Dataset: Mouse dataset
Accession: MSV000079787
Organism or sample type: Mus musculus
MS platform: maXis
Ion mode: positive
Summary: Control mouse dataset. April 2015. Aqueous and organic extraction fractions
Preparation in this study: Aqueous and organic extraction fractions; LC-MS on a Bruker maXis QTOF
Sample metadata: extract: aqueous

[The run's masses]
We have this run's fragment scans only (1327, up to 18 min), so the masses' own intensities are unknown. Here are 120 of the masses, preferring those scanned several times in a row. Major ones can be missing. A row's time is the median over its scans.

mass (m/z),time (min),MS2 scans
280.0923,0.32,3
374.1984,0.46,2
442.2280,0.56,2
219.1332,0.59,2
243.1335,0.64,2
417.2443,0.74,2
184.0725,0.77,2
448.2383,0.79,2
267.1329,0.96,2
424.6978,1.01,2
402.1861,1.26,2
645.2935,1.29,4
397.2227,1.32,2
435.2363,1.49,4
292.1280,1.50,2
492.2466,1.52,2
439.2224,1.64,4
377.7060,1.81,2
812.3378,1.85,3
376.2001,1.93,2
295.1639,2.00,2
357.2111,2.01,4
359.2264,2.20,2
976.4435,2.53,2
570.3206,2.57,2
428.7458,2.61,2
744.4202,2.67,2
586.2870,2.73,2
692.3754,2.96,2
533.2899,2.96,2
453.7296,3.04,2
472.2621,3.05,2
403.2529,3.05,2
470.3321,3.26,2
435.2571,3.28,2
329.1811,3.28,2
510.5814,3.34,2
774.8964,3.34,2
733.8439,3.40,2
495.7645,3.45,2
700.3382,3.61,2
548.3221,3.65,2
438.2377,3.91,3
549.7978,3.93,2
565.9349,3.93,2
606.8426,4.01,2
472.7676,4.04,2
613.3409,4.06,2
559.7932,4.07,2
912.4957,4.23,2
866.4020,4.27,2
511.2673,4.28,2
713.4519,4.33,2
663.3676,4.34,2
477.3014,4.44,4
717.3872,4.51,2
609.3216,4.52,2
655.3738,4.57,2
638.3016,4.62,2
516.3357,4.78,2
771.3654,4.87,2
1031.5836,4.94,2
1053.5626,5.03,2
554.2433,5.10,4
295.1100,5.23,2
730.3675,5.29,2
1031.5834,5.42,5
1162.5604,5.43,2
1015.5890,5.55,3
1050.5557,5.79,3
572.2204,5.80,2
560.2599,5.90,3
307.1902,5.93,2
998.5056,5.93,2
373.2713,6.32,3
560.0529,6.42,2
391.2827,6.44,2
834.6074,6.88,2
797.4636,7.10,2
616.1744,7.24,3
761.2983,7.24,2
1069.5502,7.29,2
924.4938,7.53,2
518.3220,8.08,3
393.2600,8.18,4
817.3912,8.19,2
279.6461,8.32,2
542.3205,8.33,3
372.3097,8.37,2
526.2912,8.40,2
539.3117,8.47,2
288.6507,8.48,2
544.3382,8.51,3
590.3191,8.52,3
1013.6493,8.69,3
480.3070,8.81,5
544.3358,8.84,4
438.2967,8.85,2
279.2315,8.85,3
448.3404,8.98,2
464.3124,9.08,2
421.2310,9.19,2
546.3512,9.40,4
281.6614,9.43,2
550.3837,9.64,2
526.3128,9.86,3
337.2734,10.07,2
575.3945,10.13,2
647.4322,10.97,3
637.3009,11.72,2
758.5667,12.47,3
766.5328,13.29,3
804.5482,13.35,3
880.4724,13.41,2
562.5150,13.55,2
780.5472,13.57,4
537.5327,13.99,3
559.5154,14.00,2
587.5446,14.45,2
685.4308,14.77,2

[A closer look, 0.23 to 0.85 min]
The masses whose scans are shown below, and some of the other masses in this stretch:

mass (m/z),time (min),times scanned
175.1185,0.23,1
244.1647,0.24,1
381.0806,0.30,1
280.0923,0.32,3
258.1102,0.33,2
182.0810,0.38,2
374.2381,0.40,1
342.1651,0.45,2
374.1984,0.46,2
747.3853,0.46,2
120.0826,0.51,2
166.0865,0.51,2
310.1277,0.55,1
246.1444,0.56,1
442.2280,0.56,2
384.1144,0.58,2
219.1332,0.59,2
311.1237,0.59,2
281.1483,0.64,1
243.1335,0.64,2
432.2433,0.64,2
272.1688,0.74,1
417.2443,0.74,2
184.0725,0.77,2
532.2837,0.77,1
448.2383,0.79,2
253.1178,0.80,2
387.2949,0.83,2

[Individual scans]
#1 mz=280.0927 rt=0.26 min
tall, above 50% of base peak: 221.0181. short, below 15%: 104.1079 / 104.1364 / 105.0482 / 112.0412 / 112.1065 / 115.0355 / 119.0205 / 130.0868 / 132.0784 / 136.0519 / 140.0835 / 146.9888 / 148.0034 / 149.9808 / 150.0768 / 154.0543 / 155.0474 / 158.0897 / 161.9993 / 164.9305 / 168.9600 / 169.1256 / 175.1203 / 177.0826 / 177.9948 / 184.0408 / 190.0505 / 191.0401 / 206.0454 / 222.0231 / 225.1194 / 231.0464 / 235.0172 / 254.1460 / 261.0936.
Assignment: [M+Na]+ of C8H20NO6P, probably Glycero-3-phosphocholine, C[N+](C)(C)CCOP(=O)([O-])OCC(O)CO. Confidence 0.77. Class: Glycerophospholipids. A better scan would help confirm this.
Ranked candidates for C8H20NO6P [M+Na]+: 77% Glycero-3-phosphocholine, C[N+](C)(C)CCOP(=O)([O-])OCC(O)CO; 4% beta-glycerylphosphocholine, C[N+](C)(C)CCOP(=O)([O-])OC(CO)CO; 19% not listed
Peaks: 104.1079 C5H14NO+ choline; 155.0474 C4H12O4P+; 221.0181 C5H11NaO6P+ (*CCOP(=O)([O-])OCC(O)CO)

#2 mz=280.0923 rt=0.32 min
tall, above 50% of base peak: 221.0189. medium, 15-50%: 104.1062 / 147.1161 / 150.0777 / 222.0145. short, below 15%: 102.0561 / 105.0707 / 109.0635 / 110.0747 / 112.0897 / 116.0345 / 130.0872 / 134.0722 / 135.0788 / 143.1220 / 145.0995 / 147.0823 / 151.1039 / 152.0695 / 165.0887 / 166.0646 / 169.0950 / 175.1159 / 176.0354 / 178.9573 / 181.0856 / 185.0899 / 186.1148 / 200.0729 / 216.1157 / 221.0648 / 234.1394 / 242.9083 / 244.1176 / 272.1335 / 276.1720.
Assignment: [M+Na]+ of C8H20NO6P; best candidate, uncertain: Glycero-3-phosphocholine, C[N+](C)(C)CCOP(=O)([O-])OCC(O)CO. A better scan would help confirm this. Confidence 0.53.
Ranked candidates for C8H20NO6P [M+Na]+: 53% Glycero-3-phosphocholine, C[N+](C)(C)CCOP(=O)([O-])OCC(O)CO; 8% beta-glycerylphosphocholine, C[N+](C)(C)CCOP(=O)([O-])OC(CO)CO; 39% not listed
Peaks: 102.0561 C4H8NO2+; 104.1062 C5H14NO+; 105.0707 C8H9+; 116.0345 C4H6NO3+; 130.0872 C6H12NO2+; 152.0695 C8H10NO2+; 221.0189 C5H11NaO6P+ loss of C3H9N; 222.0145 C4H10NNaO6P+ loss of C4H10

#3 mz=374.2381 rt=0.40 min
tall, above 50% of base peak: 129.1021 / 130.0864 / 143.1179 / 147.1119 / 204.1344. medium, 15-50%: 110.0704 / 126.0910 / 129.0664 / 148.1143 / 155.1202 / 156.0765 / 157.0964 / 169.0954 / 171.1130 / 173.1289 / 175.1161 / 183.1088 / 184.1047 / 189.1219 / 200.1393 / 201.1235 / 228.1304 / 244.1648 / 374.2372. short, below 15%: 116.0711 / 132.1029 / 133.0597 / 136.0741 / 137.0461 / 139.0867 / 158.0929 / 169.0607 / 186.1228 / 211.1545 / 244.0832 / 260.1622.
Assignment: Low-mass fragments fit 132.1029 C6H14NO2+, 116.0711 C5H10NO2+.

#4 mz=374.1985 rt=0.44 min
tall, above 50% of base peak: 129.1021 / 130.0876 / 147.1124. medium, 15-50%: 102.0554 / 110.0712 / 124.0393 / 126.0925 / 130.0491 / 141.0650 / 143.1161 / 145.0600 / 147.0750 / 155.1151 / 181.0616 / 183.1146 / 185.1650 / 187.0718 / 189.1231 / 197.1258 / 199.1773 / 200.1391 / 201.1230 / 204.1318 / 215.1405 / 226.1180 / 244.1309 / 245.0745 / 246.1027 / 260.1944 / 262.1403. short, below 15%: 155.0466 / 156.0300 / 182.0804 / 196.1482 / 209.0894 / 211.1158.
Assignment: Low-mass fragments fit 147.0750 C5H11N2O3+, 126.0925 C7H12NO+, 102.0554 C4H8NO2+.

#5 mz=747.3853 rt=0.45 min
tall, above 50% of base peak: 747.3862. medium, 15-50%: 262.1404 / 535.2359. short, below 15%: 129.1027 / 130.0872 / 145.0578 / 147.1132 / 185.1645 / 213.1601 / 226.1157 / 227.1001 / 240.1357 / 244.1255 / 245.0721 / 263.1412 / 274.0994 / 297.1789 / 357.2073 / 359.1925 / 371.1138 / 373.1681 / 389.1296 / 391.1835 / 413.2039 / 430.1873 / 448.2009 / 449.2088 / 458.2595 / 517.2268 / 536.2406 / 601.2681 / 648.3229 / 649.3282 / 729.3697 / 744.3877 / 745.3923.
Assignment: [M+H]+ of C31H54N8O13; a weak lead is CC(C)CC(NC(=O)C(N)C(C)C)C(=O)NC(CO)C(=O)NCC(=O)NC(CCC(=O)O)C(=O)NC(CC(=O)O)C(=O)NC(CCCCN)C(=O)O or something close to it. Confidence 0.50.
Ranked candidates for C31H54N8O13 [M+H]+: 39% CC(C)CC(NC(=O)C(N)C(C)C)C(=O)NC(CO)C(=O)NCC(=O)NC(CCC(=O)O)C(=O)NC(CC(=O)O)C(=O)NC(CCCCN)C(=O)O; 8% CCC(C)C(NC(=O)C(N)C(C)C)C(=O)NC(CO)C(=O)NCC(=O)NC(CCC(=O)O)C(=O)NC(CC(=O)O)C(=O)NC(CCCCN)C(=O)O (in silico); 4% CC(C)CC(NC(=O)C(N)C(C)C)C(=O)NC(CO)C(=O)NC(C)C(=O)NC(CC(=O)O)C(=O)NC(CC(=O)O)C(=O)NC(CCCCN)C(=O)O; 49% not listed
Peaks: 130.0872 C6H12NO2+; 147.1132 C6H15N2O2+; 185.1645 C10H21N2O+; 213.1601 C11H21N2O2+; 244.1255 C5H18N5O6+; 536.2406 C22H38N3O12+; 601.2681 C26H41N4O12+; 648.3229 C26H46N7O12+ loss of C5H9NO; 729.3697 C31H53N8O12+ loss of H2O; 747.3862 C31H55N8O13+ precursor

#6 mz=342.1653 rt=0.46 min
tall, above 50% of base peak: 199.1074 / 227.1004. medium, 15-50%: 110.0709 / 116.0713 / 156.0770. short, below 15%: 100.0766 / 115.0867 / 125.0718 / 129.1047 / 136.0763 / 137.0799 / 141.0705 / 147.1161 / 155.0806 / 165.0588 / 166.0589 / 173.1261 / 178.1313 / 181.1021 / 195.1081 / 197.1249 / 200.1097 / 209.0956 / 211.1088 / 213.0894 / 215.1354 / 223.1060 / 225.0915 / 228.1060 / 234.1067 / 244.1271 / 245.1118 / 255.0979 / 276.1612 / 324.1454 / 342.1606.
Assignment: Likely formula C15H23N3O6 ([M+H]+, ion C15H24N3O6+). A better scan would help confirm this. Confidence 0.71.
Ranked candidates for C15H23N3O6 [M+H]+: 16% Pro-Glu-Pro, O=C(O)CCC(NC(=O)C1CCCN1)C(=O)N1CCCC1C(=O)O; 84% not listed
Peaks: 100.0766 C5H10NO+; 110.0709 C5H8N3+; 115.0867 C5H11N2O+; 116.0713 C5H10NO2+; 125.0718 C6H9N2O+; 136.0763 C8H10NO+; 137.0799 C5H13O4+; 141.0705 C11H9+; 147.1161 C11H15+; 155.0806 C7H11N2O2+; 156.0770 C6H10N3O2+; 181.1021 C14H13+; 199.1074 C9H15N2O3+; 211.1088 C10H15N2O3+; 213.0894 C14H13O2+; 223.1060 C11H15N2O3+; 227.1004 C10H15N2O4+; 234.1067 C8H16N3O5+; 244.1271 C10H18N3O4+ loss of C5H6O2; 245.1118 C10H17N2O5+ loss of C5H7NO; 255.0979 C11H15N2O5+ loss of C4H9NO

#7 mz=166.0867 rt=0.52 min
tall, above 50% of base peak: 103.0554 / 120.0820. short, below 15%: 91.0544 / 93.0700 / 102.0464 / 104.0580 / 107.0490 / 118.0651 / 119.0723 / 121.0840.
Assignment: Composition C9H12NO2+; not identified further.

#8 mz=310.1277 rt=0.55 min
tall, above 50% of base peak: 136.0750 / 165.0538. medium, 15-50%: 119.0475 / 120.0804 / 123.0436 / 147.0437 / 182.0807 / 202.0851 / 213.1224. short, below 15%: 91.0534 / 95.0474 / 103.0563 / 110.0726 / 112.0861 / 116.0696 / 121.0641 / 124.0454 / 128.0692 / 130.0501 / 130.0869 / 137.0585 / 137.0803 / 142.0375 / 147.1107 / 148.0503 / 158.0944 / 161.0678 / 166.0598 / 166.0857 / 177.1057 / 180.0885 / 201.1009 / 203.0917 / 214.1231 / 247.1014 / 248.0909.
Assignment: Likely formula C15H19NO6 ([M+H]+, ion C15H20NO6+). Confidence 0.81. Class: Carboxylic acids and derivatives.
Ranked candidates for C15H19NO6 [M+H]+: 12% O=C(O)CCCCC(=O)NC(Cc1ccc(O)cc1)C(=O)O (in silico); 8% CC(CCC(=O)O)C(=O)NC(Cc1ccc(O)cc1)C(=O)O; 3% COC(=O)CCC(=O)NC(Cc1ccc(O)cc1)C(=O)OC; 3% COC(=O)CC(C)C(=O)NC(Cc1ccc(O)cc1)C(=O)O; 74% not listed
Peaks: 91.0534 C7H7+; 116.0696 C5H10NO2+; 119.0475 C8H7O+; 121.0641 C8H9O+; 123.0436 C7H7O2+; 128.0692 C6H10NO2+; 130.0501 C5H8NO3+; 130.0869 C6H12NO2+; 136.0750 C8H10NO+; 137.0585 C8H9O2+; 147.0437 C9H7O2+; 165.0538 C9H9O3+; 166.0857 C9H12NO2+; 182.0807 C9H12NO3+; 202.0851 C12H12NO2+; 203.0917 C9H15O5+; 248.0909 C13H14NO4+ loss of C2H6O2

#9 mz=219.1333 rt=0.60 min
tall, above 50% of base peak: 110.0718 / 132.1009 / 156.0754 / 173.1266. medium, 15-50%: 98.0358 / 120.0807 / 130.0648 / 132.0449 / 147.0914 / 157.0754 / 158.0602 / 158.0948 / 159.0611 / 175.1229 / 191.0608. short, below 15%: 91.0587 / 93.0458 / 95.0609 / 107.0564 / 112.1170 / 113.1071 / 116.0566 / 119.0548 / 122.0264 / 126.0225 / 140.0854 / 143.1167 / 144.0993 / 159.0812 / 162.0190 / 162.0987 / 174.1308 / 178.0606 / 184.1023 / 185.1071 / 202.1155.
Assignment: Tentative composition C9H19N2O4+. Confidence 0.54. Class: Carboxylic acids and derivatives.
Peaks: 93.0458 C5H5N2+; 95.0609 C5H7N2+; 113.1071 C6H13N2+; 130.0648 C9H8N+; 132.1009 C6H14NO2+ loss of C3H5NO2; 143.1167 C7H15N2O+ loss of C2H4O3; 147.0914 C9H11N2+; 173.1266 C8H17N2O2+ loss of CH2O2

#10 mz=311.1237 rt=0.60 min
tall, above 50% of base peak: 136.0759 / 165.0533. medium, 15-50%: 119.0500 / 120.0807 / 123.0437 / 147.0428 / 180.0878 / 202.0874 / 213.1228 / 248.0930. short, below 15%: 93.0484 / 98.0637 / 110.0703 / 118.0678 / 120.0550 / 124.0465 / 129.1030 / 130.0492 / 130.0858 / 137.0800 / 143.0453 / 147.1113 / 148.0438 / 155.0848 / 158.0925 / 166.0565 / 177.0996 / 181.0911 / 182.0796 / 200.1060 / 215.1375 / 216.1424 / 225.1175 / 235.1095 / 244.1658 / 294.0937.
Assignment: [M+H]+ of C14H18N2O6, probably Glutamyltyrosine, NC(CCC(=O)NC(Cc1ccc(O)cc1)C(=O)O)C(=O)O. Confidence 0.89. Class: Carboxylic acids and derivatives.
Ranked candidates for C14H18N2O6 [M+H]+: 89% Glutamyltyrosine, NC(CCC(=O)NC(Cc1ccc(O)cc1)C(=O)O)C(=O)O; 11% not listed
Peaks: 119.0500 C8H7O+; 123.0437 C7H7O2+; 130.0492 C5H8NO3+ (*C(=O)CCC(N)C(=O)O); 130.0858 C6H12NO2+; 136.0759 C8H10NO+ tyrosine immonium; 143.0453 C5H7N2O3+; 147.0428 C9H7O2+; 147.1113 C6H15N2O2+; 155.0848 C12H11+; 165.0533 C9H9O3+ (*C(Cc1ccc(O)cc1)C(=O)O); 180.0878 C6H14NO5+; 182.0796 C9H12NO3+ (*NC(Cc1ccc(O)cc1)C(=O)O); 200.1060 C13H14NO+; 202.0874 C12H12NO2+; 213.1228 C10H17N2O3+ loss of C4H2O3; 248.0930 C13H14NO4+ loss of CH5NO2

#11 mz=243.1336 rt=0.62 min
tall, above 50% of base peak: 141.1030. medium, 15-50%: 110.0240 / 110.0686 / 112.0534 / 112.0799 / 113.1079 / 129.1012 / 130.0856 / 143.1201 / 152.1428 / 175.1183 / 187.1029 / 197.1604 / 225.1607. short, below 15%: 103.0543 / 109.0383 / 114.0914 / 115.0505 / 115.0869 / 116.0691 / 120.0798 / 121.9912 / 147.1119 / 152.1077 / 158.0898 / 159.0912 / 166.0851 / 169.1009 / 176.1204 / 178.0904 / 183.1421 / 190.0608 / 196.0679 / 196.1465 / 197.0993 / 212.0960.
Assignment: Tentative composition C11H19N2O4+. A better scan would help confirm this. Confidence 0.75.
Peaks: 103.0543 C8H7+; 109.0383 C5H5N2O+; 110.0240 C5H4NO2+; 113.1079 C6H13N2+; 114.0914 C6H12NO+; 115.0505 C4H7N2O2+; 115.0869 C5H11N2O+; 116.0691 C5H10NO2+; 130.0856 C6H12NO2+; 141.1030 C7H13N2O+; 147.1119 C6H15N2O2+ loss of C5H4O2; 152.1077 C9H14NO+ loss of C2H5NO3; 152.1428 C10H18N+ loss of CHNO4; 159.0912 C10H11N2+; 166.0851 C9H12NO2+ loss of C2H7NO2

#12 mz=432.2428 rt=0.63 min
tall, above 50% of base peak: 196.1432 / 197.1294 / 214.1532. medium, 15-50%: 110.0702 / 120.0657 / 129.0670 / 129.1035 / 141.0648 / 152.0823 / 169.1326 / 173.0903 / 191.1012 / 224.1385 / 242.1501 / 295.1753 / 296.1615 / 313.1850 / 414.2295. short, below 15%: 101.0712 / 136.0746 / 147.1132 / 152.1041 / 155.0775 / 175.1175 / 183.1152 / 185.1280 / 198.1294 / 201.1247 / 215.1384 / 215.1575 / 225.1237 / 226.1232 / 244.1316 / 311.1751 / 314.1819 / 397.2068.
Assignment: Likely formula C18H33N5O7 ([M+H]+, ion C18H34N5O7+). Confidence 0.93.
Ranked candidates for C18H33N5O7 [M+H]+: 12% CC(C)CC(NC(=O)C(N)CCC(N)=O)C(=O)NC(C)C(=O)NC(C(=O)O)C(C)O (in silico); 6% CCC(C)C(NC(=O)C(N)CCC(N)=O)C(=O)NC(C)C(=O)NC(C(=O)O)C(C)O (in silico); 82% not listed
Peaks: 101.0712 C4H9N2O+; 110.0702 C5H8N3+; 129.0670 C5H9N2O2+; 136.0746 C8H10NO+; 141.0648 C6H9N2O2+; 147.1132 C6H15N2O2+; 152.0823 C7H10N3O+; 152.1041 C4H14N3O3+; 169.1326 C9H17N2O+; 175.1175 C6H15N4O2+; 183.1152 C14H15+; 185.1280 C9H17N2O2+; 191.1012 C7H15N2O4+; 196.1432 C10H18N3O+; 197.1294 C10H17N2O2+; 201.1247 C9H17N2O3+; 214.1532 C10H20N3O2+; 215.1384 C10H19N2O3+; 224.1385 C11H18N3O2+; 225.1237 C11H17N2O3+; 226.1232 C15H16NO+; 242.1501 C11H20N3O3+; 244.1316 C15H18NO2+; 296.1615 C14H22N3O4+; 313.1850 C14H25N4O4+; 314.1819 C13H24N5O4+; 397.2068 C18H29N4O6+ loss of H2O + NH3

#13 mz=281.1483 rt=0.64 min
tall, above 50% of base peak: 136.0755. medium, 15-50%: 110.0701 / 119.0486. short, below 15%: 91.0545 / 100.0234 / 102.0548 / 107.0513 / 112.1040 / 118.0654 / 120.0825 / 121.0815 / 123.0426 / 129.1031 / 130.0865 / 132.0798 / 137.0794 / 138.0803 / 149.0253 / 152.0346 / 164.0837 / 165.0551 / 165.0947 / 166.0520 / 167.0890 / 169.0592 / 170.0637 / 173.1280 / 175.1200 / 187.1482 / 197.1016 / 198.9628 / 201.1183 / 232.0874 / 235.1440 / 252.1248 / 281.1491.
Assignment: Likely formula C14H20N2O4 ([M+H]+, ion C14H21N2O4+). Confidence 0.91. Class: Carboxylic acids and derivatives.
Peaks: 91.0545 C7H7+; 102.0548 C4H8NO2+; 118.0654 C8H8N+; 119.0486 C8H7O+; 123.0426 C7H7O2+; 130.0865 C6H12NO2+; 132.0798 C9H10N+; 136.0755 C8H10NO+; 152.0346 C7H6NO3+; 165.0551 C9H9O3+; 169.0592 C7H9N2O3+; 173.1280 C8H17N2O2+; 235.1440 C13H19N2O2+ loss of CH2O2; 252.1248 C13H18NO4+ loss of CH3N; 281.1491 C14H21N2O4+ precursor

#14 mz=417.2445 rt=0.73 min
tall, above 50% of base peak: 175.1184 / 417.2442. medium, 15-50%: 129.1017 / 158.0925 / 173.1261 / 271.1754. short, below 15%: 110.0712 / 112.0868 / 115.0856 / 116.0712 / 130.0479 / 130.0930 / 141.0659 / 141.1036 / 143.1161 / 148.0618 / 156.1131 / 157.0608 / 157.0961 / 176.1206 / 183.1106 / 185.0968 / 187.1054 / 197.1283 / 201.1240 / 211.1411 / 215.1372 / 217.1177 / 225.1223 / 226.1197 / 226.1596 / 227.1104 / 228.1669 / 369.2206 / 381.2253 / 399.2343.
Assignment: Likely formula C17H32N6O6 ([M+H]+, ion C17H33N6O6+). Confidence 0.87. Class: Polypeptides.
Peaks: 110.0712 C5H8N3+; 112.0868 C5H10N3+; 115.0856 C5H11N2O+; 116.0712 C5H10NO2+; 141.0659 C6H9N2O2+; 148.0618 C6H6N5+; 156.1131 C7H14N3O+; 157.0608 C6H9N2O3+; 157.0961 C7H13N2O2+; 158.0925 C6H12N3O2+; 175.1184 C6H15N4O2+; 185.0968 C13H13O+; 197.1283 C10H17N2O2+; 201.1240 C9H17N2O3+; 211.1411 C6H19N4O4+; 225.1223 C11H17N2O3+; 271.1754 C12H23N4O3+; 369.2206 C16H29N6O4+ loss of CH4O2; 381.2253 C17H29N6O4+ loss of 2 H2O; 399.2343 C17H31N6O5+ loss of H2O; 417.2442 C17H33N6O6+ precursor

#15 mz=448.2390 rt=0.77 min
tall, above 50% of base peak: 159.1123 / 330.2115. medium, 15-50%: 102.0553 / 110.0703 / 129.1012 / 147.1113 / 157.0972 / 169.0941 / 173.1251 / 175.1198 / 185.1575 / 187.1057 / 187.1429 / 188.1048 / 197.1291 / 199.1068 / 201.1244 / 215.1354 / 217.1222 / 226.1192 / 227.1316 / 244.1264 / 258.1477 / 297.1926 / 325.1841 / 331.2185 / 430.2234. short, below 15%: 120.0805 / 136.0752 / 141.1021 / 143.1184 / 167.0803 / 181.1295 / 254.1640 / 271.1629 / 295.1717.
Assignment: Low-mass fragments fit 147.1113 C6H15N2O2+, 102.0553 C4H8NO2+.

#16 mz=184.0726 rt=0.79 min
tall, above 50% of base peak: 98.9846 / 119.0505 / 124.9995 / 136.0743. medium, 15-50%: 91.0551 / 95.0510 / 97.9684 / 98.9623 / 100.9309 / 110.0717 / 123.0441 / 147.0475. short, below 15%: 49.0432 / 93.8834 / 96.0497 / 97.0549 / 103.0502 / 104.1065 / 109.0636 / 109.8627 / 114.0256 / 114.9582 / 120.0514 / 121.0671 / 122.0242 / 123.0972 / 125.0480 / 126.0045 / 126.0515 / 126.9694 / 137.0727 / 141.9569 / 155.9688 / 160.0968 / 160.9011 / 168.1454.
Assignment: Tentative composition C5H15NO4P+. May be an in-source fragment.

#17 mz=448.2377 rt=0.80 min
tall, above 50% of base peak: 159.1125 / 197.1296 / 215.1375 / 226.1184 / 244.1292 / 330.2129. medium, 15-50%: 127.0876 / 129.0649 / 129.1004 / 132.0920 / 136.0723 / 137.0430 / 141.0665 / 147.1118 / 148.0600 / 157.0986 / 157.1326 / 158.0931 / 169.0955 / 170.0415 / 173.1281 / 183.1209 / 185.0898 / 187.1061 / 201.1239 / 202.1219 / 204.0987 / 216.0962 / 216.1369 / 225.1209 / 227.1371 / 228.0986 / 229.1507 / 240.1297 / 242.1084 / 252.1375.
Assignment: Low-mass fragments fit 147.1118 C6H15N2O2+, 127.0876 C6H11N2O+.

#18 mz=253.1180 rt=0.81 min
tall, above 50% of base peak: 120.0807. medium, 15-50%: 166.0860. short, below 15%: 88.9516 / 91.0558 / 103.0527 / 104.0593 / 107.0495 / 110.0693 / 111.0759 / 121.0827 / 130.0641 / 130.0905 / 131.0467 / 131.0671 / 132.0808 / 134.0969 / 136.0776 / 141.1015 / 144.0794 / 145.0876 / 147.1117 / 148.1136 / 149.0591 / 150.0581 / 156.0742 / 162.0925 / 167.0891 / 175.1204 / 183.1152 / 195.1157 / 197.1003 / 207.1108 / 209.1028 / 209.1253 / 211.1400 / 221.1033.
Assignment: [M+H]+ of C12H16N2O4; a weak lead is Ser-phe, NC(CO)C(=O)NC(Cc1ccccc1)C(=O)O or something close to it. Confidence 0.65. Class: Carboxylic acids and derivatives.
Peaks: 103.0527 C8H7+; 107.0495 C7H7O+; 144.0794 C10H10N+; 149.0591 C9H9O2+; 166.0860 C9H12NO2+ loss of C3H5NO2; 207.1108 C11H15N2O2+ loss of CH2O2

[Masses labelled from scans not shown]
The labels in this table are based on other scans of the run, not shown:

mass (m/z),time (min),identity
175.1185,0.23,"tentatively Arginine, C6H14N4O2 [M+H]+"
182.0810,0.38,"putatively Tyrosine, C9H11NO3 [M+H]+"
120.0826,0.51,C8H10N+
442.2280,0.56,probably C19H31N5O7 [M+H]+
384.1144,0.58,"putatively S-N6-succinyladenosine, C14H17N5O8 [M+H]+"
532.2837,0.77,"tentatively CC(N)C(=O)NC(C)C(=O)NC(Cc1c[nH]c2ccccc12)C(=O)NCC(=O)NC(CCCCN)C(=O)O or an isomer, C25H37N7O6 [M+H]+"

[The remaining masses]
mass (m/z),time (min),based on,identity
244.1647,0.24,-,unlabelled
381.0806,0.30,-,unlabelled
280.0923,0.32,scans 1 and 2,"likely Glycero-3-phosphocholine, C8H20NO6P [M+Na]+"
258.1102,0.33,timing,probably [M+H]+ of the molecule that gives 280.0923 (likely Glycero-3-phosphocholine)
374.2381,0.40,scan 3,unlabelled
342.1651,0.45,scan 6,probably C15H23N3O6 [M+H]+
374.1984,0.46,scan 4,unlabelled
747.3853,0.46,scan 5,"tentatively CC(C)CC(NC(=O)C(N)C(C)C)C(=O)NC(CO)C(=O)NCC(=O)NC(CCC(=O)O)C(=O)NC(CC(=O)O)C(=O)NC(CCCCN)C(=O)O or an isomer, C31H54N8O13 [M+H]+"
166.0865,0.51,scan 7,probably C9H12NO2+
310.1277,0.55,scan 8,probably C15H19NO6 [M+H]+
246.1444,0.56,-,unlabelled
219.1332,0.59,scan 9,tentatively C9H19N2O4+
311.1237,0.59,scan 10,"likely Glutamyltyrosine, C14H18N2O6 [M+H]+"
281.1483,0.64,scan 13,probably C14H20N2O4 [M+H]+
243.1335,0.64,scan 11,tentatively C11H19N2O4+
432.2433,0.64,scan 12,probably C18H33N5O7 [M+H]+
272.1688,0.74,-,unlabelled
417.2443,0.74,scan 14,probably C17H32N6O6 [M+H]+
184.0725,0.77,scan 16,tentatively C5H15NO4P+
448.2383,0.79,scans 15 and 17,unlabelled
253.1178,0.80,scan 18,"tentatively Ser-phe or an isomer, C12H16N2O4 [M+H]+"
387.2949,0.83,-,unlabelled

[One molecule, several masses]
- At 0.32 min, 2 masses probably come from one molecule, likely Glycero-3-phosphocholine (C8H20NO6P): 280.0923 [M+Na]+ and 258.1102 [M+H]+.